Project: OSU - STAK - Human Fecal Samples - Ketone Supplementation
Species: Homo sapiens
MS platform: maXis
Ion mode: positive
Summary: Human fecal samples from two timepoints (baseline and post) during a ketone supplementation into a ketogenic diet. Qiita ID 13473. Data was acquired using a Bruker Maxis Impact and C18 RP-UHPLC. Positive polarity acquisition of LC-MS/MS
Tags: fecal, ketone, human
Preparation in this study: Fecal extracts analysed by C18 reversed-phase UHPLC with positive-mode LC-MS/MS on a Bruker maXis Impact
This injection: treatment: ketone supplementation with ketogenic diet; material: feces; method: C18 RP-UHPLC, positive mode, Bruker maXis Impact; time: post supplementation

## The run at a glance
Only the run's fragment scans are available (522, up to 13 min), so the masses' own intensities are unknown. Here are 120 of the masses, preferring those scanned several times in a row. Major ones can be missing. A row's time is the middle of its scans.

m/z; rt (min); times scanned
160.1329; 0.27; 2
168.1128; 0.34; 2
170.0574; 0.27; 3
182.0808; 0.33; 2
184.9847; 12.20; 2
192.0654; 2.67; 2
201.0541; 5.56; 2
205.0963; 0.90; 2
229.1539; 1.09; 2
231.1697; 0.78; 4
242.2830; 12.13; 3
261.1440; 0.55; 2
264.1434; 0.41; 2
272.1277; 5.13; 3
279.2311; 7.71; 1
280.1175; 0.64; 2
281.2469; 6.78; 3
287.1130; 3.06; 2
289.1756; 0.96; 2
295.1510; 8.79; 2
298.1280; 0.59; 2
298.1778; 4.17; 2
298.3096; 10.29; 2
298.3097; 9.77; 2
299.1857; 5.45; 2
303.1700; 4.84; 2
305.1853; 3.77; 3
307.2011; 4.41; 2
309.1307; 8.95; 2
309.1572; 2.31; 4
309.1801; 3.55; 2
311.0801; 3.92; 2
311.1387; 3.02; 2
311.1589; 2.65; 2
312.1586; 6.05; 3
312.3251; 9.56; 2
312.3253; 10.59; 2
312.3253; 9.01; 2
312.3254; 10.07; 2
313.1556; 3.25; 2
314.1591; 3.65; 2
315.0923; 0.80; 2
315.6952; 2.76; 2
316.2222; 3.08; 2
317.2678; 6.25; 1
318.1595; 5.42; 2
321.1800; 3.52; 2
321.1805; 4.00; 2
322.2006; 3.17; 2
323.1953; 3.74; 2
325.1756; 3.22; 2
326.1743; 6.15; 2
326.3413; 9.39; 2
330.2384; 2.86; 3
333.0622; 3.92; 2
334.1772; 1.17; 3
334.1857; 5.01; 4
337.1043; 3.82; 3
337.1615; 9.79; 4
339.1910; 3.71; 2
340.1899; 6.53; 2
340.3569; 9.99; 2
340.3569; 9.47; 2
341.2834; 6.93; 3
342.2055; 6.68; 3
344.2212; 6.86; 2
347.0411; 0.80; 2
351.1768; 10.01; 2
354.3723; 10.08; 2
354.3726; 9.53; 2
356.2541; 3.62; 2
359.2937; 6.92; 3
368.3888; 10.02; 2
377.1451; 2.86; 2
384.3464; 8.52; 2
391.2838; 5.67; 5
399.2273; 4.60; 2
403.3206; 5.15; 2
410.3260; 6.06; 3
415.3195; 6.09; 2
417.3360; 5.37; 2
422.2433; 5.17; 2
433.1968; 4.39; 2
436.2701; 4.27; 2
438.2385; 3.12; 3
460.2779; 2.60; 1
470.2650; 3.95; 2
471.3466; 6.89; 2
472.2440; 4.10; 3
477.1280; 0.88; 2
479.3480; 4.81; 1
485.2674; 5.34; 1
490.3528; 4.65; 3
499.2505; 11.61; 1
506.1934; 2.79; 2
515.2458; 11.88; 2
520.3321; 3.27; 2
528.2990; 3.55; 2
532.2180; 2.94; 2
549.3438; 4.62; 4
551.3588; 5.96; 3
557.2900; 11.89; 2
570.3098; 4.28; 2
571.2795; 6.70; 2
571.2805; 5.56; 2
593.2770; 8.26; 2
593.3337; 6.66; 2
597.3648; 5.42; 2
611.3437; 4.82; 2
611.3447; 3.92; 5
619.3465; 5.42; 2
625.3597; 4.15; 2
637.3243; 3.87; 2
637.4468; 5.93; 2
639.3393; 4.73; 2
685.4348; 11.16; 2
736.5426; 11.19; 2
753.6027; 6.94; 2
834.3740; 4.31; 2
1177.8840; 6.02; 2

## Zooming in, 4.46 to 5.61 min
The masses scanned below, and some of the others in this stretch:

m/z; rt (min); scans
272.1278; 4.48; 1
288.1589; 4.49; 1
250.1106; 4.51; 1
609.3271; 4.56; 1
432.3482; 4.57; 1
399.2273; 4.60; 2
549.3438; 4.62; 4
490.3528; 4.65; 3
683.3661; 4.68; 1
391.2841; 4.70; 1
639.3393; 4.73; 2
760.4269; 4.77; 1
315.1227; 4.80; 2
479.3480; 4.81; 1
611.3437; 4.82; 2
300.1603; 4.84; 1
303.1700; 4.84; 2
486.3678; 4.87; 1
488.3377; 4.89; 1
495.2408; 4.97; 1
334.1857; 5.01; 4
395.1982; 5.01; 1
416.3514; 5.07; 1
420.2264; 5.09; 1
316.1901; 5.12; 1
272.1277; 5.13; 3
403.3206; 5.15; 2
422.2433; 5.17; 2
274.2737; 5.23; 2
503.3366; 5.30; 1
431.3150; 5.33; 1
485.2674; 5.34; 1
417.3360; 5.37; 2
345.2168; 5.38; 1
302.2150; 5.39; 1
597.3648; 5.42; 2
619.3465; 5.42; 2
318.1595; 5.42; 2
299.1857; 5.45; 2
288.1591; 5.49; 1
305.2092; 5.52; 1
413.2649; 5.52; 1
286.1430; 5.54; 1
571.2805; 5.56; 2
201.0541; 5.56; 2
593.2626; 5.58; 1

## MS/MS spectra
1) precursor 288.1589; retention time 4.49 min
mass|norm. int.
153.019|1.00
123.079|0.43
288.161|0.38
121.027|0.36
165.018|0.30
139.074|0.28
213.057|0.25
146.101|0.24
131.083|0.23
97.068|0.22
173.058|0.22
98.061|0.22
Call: C17H22NO3+; most likely C17H21NO3 as [M+H]+. No structure assigned.

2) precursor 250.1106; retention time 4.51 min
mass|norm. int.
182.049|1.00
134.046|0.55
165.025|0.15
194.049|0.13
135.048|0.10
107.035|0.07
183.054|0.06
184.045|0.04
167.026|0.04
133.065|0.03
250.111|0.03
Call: C11H16N5S+; most likely C11H15N5S as [M+H]+. No structure assigned. Class: Imidazopyrimidines.
Structure candidates for C11H15N5S [M+H]+, most likely first:
N-(3-methylbut-2-enyl)-2-methylsulfanyl-7H-purin-6-amine, CSc1nc(NCC=C(C)C)c2[nH]cnc2n1 (0.34)
other (0.66)
Peak assignments:
250.111 precursor
194.049 C7H8N5S+
182.049 C6H8N5S+
134.046 C5H4N5+
107.035 C4H3N4+

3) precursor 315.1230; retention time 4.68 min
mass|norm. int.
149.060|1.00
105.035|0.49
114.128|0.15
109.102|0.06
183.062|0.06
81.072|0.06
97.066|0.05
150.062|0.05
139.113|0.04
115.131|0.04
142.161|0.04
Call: [M+H]+ of C18H18O5, probably Diethylene glycol dibenzoate, O=C(OCCOCCOC(=O)c1ccccc1)c1ccccc1. A better scan would help confirm this.
Structure candidates for C18H18O5 [M+H]+, most likely first:
Diethylene glycol dibenzoate, O=C(OCCOCCOC(=O)c1ccccc1)c1ccccc1 (0.86)
other (0.14)
Peak assignments:
149.060 C9H9O2+
97.066 C6H9O+

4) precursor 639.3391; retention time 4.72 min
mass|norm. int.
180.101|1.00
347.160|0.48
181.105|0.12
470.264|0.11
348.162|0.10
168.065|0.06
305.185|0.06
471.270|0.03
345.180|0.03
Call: C34H47N4O8+; most likely C34H46N4O8 as [M+H]+. No structure assigned. Class: Tetrapyrroles and derivatives.
Peak assignments:
470.264 C26H36N3O5+
347.160 C18H23N2O5+
305.185 C17H25N2O3+
180.101 C10H14NO2+
168.065 C8H10NO3+

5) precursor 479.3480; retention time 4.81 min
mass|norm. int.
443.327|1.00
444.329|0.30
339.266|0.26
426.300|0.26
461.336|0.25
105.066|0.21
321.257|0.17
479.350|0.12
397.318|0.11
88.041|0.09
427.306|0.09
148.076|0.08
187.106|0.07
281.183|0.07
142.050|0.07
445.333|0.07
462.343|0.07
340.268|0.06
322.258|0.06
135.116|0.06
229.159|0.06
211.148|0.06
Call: C27H47N2O5+; most likely C27H46N2O5 as [M+H]+. No structure assigned. Class: Steroids and steroid derivatives.
Structure candidates for C27H46N2O5 [M+H]+, most likely first:
CC(CCC(=O)NCC(N)C(=O)O)C1CCC2C3CCC4CC(O)CCC4(C)C3CC(O)C12C (in silico) (0.14)
CC(CCC(=O)NC(CN)C(=O)O)C1CCC2C3CCC4CC(O)CCC4(C)C3CC(O)C12C (in silico) (0.05)
CC(CCC(=O)NC(CO)C(N)=O)C1CCC2C3CCC4CC(O)CCC4(C)C3CC(O)C12C (in silico) (0.03)
other (0.78)
Peak assignments:
479.350 precursor
461.336 C27H45N2O4+
443.327 C27H43N2O3+
426.300 C27H40NO3+
321.257 C24H33+
229.159 C16H21O+
211.148 C16H19+
148.076 C9H10NO+
142.050 C6H8NO3+
135.116 C10H15+
105.066 C3H9N2O2+

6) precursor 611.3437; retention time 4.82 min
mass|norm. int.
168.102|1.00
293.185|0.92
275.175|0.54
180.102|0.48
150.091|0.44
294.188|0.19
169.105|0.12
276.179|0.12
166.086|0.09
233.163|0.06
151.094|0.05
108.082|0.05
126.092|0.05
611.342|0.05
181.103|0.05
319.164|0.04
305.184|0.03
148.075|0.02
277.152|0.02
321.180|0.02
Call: Ion formula probably C33H47N4O7+. Class: Tetrapyrroles and derivatives.
Peak assignments:
611.342 precursor
293.185 C16H25N2O3+
275.175 C16H23N2O2+
180.102 C10H14NO2+
168.102 C9H14NO2+
166.086 C9H12NO2+
150.091 C9H12NO+
126.092 C7H12NO+

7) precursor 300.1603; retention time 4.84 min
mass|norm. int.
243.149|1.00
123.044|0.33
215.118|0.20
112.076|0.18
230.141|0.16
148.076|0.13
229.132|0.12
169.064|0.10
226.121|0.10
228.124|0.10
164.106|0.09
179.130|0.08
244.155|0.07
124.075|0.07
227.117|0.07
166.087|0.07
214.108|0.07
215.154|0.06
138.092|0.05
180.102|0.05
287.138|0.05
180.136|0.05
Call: Ion formula probably C18H22NO3+. Much of the strong signal is not assigned to this ion.

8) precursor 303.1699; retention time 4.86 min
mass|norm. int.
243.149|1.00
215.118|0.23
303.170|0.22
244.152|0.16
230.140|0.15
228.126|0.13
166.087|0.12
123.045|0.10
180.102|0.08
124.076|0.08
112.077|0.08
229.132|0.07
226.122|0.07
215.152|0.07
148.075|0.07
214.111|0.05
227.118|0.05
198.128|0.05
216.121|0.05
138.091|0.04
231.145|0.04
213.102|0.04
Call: [M+H]+ of C17H22N2O3; a weak lead is CCC1=C(C)C(=O)NC1=Cc1[nH]c(C)c(CCC(=O)O)c1C or something close to it. Class: Tetrapyrroles and derivatives.
Structure candidates for C17H22N2O3 [M+H]+, most likely first:
CCC1=C(C)C(=O)NC1=Cc1[nH]c(C)c(CCC(=O)O)c1C (0.20)
CCC1=C(CC)C(=Cc2[nH]cc(CCC(=O)O)c2C)NC1=O (0.04)
CCC1=C(C)C(=O)NC1=Cc1cc(C)c(CCCC(=O)O)[nH]1 (0.03)
other (0.73)
Peak assignments:
303.170 precursor
243.149 C15H19N2O+
230.140 C14H18N2O+•
229.132 C14H17N2O+
228.126 C14H16N2O+•
227.118 C14H15N2O+
226.122 C15H16NO+
215.118 C13H15N2O+
198.128 C14H16N+
180.102 C10H14NO2+
166.087 C9H12NO2+
148.075 C9H10NO+
138.091 C8H12NO+
124.076 C7H10NO+
123.045 C7H7O2+

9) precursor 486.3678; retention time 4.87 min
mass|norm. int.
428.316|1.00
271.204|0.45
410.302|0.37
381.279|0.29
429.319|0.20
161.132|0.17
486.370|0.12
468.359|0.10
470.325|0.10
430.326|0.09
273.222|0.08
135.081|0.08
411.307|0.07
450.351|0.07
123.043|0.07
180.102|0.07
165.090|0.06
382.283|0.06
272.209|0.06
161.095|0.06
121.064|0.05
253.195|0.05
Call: Ion formula probably C29H48N3O3+.
Peak assignments:
486.370 precursor
468.359 C29H46N3O2+
428.316 C27H42NO3+
381.279 C26H37O2+
273.222 C19H29O+
253.195 C19H25+
180.102 C10H14NO2+
161.132 C12H17+
161.095 C11H13O+
135.081 C9H11O+

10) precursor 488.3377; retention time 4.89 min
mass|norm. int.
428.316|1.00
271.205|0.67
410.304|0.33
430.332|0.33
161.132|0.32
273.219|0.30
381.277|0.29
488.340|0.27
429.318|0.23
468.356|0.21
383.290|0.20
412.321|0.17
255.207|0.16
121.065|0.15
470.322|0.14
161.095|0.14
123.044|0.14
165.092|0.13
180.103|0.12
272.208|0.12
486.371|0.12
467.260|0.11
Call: C29H46NO5+; most likely C29H45NO5 as [M+H]+. No structure assigned. Class: Steroids and steroid derivatives.
Structure candidates for C29H45NO5 [M+H]+, most likely first:
CC(=O)OC1CCC2(C)C(CCC3C2CCC2(C)C3CC3OC4(OCC(C)CC4=NO)C(C)C32)C1 (0.16)
CC(=O)OC1CCC2(C)C(CCC3C2CCC2(C)C3CC3OC4(CC(C)CO4)C(=NO)C(C)C32)C1 (0.05)
other (0.79)
Peak assignments:
488.340 precursor
430.332 C27H44NO3+
428.316 C27H42NO3+
412.321 C27H42NO2+
410.304 C27H40NO2+
381.277 C26H37O2+
271.205 C19H27O+
180.103 C10H14NO2+
161.132 C12H17+
161.095 C11H13O+
123.044 C7H7O2+
121.065 C8H9O+

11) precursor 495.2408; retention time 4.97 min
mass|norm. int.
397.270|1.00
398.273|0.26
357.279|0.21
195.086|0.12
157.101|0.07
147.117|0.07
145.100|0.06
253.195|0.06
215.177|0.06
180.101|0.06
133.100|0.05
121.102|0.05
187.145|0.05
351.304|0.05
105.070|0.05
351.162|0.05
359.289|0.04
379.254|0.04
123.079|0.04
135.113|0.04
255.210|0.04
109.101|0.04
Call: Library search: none. No confident formula. Small ions: 157.101 C12H13+, 147.117 C11H15+, 121.102 C9H13+.

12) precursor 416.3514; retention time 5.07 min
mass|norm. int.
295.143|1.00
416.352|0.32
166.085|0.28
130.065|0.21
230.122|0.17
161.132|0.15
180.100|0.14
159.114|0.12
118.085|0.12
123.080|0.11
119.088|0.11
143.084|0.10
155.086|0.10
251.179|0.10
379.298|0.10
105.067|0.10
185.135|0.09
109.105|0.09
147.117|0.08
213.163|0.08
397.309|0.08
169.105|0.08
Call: Ion formula probably C27H46NO2+.

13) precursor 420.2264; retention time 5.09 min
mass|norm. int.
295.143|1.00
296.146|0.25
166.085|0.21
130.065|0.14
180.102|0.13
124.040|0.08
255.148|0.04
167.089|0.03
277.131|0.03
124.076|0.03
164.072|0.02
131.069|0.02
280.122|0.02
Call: Ion formula probably C25H30N3O3+.
Peak assignments:
295.143 C18H19N2O2+
180.102 C10H14NO2+
166.085 C9H12NO2+
130.065 C9H8N+

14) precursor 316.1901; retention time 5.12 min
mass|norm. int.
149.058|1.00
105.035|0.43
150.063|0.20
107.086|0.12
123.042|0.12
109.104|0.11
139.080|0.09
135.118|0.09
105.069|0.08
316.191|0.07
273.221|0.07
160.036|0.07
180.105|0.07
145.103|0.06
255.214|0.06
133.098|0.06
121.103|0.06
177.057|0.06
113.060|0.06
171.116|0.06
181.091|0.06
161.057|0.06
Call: Ion formula probably C19H26NO3+. A better scan would help confirm this. Much of the strong signal is not assigned to this ion.

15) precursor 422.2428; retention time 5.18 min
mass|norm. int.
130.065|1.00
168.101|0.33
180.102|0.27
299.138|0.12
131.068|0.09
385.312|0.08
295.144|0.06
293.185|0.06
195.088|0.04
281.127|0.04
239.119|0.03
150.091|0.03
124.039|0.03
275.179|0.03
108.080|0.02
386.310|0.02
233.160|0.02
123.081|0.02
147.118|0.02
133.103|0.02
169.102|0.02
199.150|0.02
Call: C25H32N3O3+; most likely C25H31N3O3 as [M+H]+. No structure assigned.
Peak assignments:
299.138 C17H19N2O3+
295.144 C18H19N2O2+
293.185 C16H25N2O3+
281.127 C17H17N2O2+
180.102 C10H14NO2+
168.101 C9H14NO2+
130.065 C9H8N+

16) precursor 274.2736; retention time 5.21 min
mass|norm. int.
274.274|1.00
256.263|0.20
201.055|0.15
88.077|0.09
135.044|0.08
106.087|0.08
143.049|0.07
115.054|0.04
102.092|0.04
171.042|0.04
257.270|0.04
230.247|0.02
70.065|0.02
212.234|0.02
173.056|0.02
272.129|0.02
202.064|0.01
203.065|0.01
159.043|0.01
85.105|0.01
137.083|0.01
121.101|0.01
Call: The ion is C16H36NO2+.

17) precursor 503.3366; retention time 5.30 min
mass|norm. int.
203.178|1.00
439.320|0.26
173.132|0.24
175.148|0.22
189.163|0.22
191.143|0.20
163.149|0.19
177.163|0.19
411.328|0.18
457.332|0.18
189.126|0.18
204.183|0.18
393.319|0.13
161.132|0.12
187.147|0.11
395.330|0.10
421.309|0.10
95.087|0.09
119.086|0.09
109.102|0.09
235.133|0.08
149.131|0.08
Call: The ion is C30H47O6+. Class: Prenol lipids.
Peak assignments:
457.332 C29H45O4+
439.320 C29H43O3+
421.309 C29H41O2+
395.330 C28H43O+
235.133 C14H19O3+
191.143 C13H19O+
189.163 C14H21+
187.147 C14H19+
177.163 C13H21+
175.148 C13H19+
173.132 C13H17+
163.149 C12H19+
161.132 C12H17+
119.086 C9H11+
109.102 C8H13+

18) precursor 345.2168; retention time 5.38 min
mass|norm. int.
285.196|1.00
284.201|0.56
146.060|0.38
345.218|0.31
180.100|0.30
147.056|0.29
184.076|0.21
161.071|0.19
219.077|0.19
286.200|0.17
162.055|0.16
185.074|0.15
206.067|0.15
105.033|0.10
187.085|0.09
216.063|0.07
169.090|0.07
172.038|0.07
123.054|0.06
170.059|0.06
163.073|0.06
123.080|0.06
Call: C20H29N2O3+; most likely C20H28N2O3 as [M+H]+. No structure assigned.
Peak assignments:
345.218 precursor
285.196 C18H25N2O+
284.201 C19H26NO+
219.077 C11H11N2O3+
184.076 C12H10NO+
170.059 C11H8NO+
162.055 C9H8NO2+
161.071 C9H9N2O+
146.060 C9H8NO+
123.080 C8H11O+
123.054 C6H7N2O+
105.033 C7H5O+

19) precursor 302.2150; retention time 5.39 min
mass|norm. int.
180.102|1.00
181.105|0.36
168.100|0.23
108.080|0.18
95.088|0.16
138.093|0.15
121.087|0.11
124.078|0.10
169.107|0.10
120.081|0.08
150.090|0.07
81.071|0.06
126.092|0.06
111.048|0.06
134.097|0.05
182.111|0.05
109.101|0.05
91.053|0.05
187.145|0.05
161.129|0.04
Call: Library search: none. No confident formula. Small ions: 126.092 C7H12NO+.

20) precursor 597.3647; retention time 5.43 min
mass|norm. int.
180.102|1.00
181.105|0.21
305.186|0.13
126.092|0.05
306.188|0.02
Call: [M+H]+ of C33H48N4O6, probably Stercobilinogen, CCC1C(=O)NC(Cc2[nH]c(Cc3[nH]c(CC4NC(=O)C(C)C4CC)c(C)c3CCC(=O)O)c(CCC(=O)O)c2C)C1C. Class: Tetrapyrroles and derivatives.
Structure candidates for C33H48N4O6 [M+H]+, most likely first:
Stercobilinogen, CCC1C(=O)NC(Cc2[nH]c(Cc3[nH]c(CC4NC(=O)C(C)C4CC)c(C)c3CCC(=O)O)c(CCC(=O)O)c2C)C1C (0.72)
other (0.28)
Peak assignments:
305.186 C17H25N2O3+
180.102 C10H14NO2+
126.092 C7H12NO+

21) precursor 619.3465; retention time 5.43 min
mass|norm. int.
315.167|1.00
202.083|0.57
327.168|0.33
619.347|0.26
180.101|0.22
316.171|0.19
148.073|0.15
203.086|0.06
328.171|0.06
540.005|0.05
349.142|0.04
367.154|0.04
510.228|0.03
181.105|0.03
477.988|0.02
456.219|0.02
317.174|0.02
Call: Elutes with scan 20, and the two masses fit one molecule, C33H48N4O6, as [M+H]+ there and [M+Na]+ here. [M+Na]+ of C33H48N4O6; best candidate, uncertain: Stercobilinogen, CCC1C(=O)NC(Cc2[nH]c(Cc3[nH]c(CC4NC(=O)C(C)C4CC)c(C)c3CCC(=O)O)c(CCC(=O)O)c2C)C1C.
Structure candidates for C33H48N4O6 [M+Na]+, most likely first:
Stercobilinogen, CCC1C(=O)NC(Cc2[nH]c(Cc3[nH]c(CC4NC(=O)C(C)C4CC)c(C)c3CCC(=O)O)c(CCC(=O)O)c2C)C1C (0.70)
other (0.30)
Peak assignments:
619.347 precursor
367.154 C22H23O5+
180.101 C10H14NO2+
148.073 C7H11NNaO+

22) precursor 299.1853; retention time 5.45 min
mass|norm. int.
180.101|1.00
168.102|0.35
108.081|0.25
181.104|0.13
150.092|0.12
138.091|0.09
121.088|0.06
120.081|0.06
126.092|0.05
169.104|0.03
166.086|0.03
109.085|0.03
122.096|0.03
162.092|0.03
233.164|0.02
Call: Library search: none. No confident formula. Small ions: 150.092 C9H12NO+, 138.091 C8H12NO+, 120.081 C8H10N+, 108.081 C7H10N+.

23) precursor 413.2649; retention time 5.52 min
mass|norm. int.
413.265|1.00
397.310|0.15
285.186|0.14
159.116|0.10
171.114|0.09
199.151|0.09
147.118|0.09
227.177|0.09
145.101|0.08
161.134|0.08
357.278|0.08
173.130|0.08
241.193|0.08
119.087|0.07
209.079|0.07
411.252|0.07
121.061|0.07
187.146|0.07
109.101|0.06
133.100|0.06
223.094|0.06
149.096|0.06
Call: C24H38NaO4+; most likely C24H38O4 as [M+Na]+. No structure assigned. Class: Steroids and steroid derivatives.
Structure candidates for C24H38O4 [M+Na]+, most likely first:
Apocholic acid, CC(CCC(=O)O)C1CCC2=C3CCC4CC(O)CCC4(C)C3CC(O)C21C (0.47)
other (0.53)
Peak assignments:
413.265 precursor
285.186 C19H25O2+
223.094 C10H16NaO4+
209.079 C9H14NaO4+
159.116 C12H15+
149.096 C10H13O+
145.101 C11H13+
121.061 C6H10NaO+
109.101 C8H13+

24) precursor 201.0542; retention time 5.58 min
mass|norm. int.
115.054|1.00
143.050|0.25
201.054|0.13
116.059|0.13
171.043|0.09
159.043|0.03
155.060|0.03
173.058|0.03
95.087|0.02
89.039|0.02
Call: C12H9O3+; most likely C12H8O3 as [M+H]+. No structure assigned. A better scan would help confirm this.
Peak assignments:
201.054 precursor
171.043 C11H7O2+
115.054 C9H7+

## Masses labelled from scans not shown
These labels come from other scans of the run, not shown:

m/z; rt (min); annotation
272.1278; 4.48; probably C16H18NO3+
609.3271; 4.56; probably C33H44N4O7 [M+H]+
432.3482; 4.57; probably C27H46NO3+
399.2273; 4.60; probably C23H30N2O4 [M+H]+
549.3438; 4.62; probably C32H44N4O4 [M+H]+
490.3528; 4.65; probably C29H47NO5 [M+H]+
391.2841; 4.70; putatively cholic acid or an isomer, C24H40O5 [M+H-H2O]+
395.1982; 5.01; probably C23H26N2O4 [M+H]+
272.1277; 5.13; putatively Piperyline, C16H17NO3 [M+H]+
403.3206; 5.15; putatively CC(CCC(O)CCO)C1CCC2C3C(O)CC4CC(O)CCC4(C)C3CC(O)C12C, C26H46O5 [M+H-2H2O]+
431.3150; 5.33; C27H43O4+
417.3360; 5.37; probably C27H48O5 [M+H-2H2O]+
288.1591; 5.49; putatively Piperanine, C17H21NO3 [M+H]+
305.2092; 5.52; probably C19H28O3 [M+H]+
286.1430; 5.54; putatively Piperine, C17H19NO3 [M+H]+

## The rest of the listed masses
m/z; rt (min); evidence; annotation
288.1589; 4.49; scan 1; probably C17H21NO3 [M+H]+
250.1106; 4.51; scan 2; probably C11H15N5S [M+H]+
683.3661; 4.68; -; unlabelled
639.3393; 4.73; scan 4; probably C34H46N4O8 [M+H]+
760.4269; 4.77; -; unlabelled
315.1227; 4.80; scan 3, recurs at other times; likely Diethylene glycol dibenzoate, C18H18O5 [M+H]+, usually a lab contaminant (perhaps background, or a peak's tail)
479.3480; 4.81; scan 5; probably C27H46N2O5 [M+H]+
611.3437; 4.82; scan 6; tentatively C33H47N4O7+
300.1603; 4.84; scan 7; tentatively C18H22NO3+ (the spectrum may be mixed)
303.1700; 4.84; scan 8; tentatively CCC1=C(C)C(=O)NC1=Cc1[nH]c(C)c(CCC(=O)O)c1C or an isomer, C17H22N2O3 [M+H]+
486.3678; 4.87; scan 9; tentatively C29H48N3O3+
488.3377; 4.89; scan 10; probably C29H45NO5 [M+H]+
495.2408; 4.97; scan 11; unlabelled
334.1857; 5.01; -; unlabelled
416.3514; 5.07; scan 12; tentatively C27H46NO2+
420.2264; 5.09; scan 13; tentatively C25H30N3O3+
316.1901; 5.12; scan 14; tentatively C19H26NO3+ (the spectrum may be mixed)
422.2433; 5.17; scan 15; probably C25H31N3O3 [M+H]+
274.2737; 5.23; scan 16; probably C16H36NO2+
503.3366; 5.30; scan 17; C30H47O6+
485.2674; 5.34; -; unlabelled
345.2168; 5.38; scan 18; probably C20H28N2O3 [M+H]+
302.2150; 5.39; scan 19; unlabelled
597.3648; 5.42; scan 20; likely Stercobilinogen, C33H48N4O6 [M+H]+
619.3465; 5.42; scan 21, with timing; probably [M+Na]+ of the molecule that gives 597.3648 (likely Stercobilinogen)
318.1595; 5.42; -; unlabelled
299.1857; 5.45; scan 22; unlabelled
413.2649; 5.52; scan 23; probably C24H38O4 [M+Na]+
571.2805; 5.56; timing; probably [2M+H]+ of the molecule that gives 286.1430 (putatively Piperine)
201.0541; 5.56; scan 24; probably C12H8O3 [M+H]+
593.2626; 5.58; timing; probably [2M+Na]+ of the molecule that gives 286.1430 (putatively Piperine)

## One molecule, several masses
- At 5.42 min, 2 masses probably come from one molecule, likely Stercobilinogen (C33H48N4O6): 597.3648 [M+H]+ and 619.3465 [M+Na]+.
- At 5.54 min, 3 masses probably come from one molecule, putatively Piperine (C17H19NO3): 286.1430 [M+H]+, 571.2805 [2M+H]+ and 593.2626 [2M+Na]+.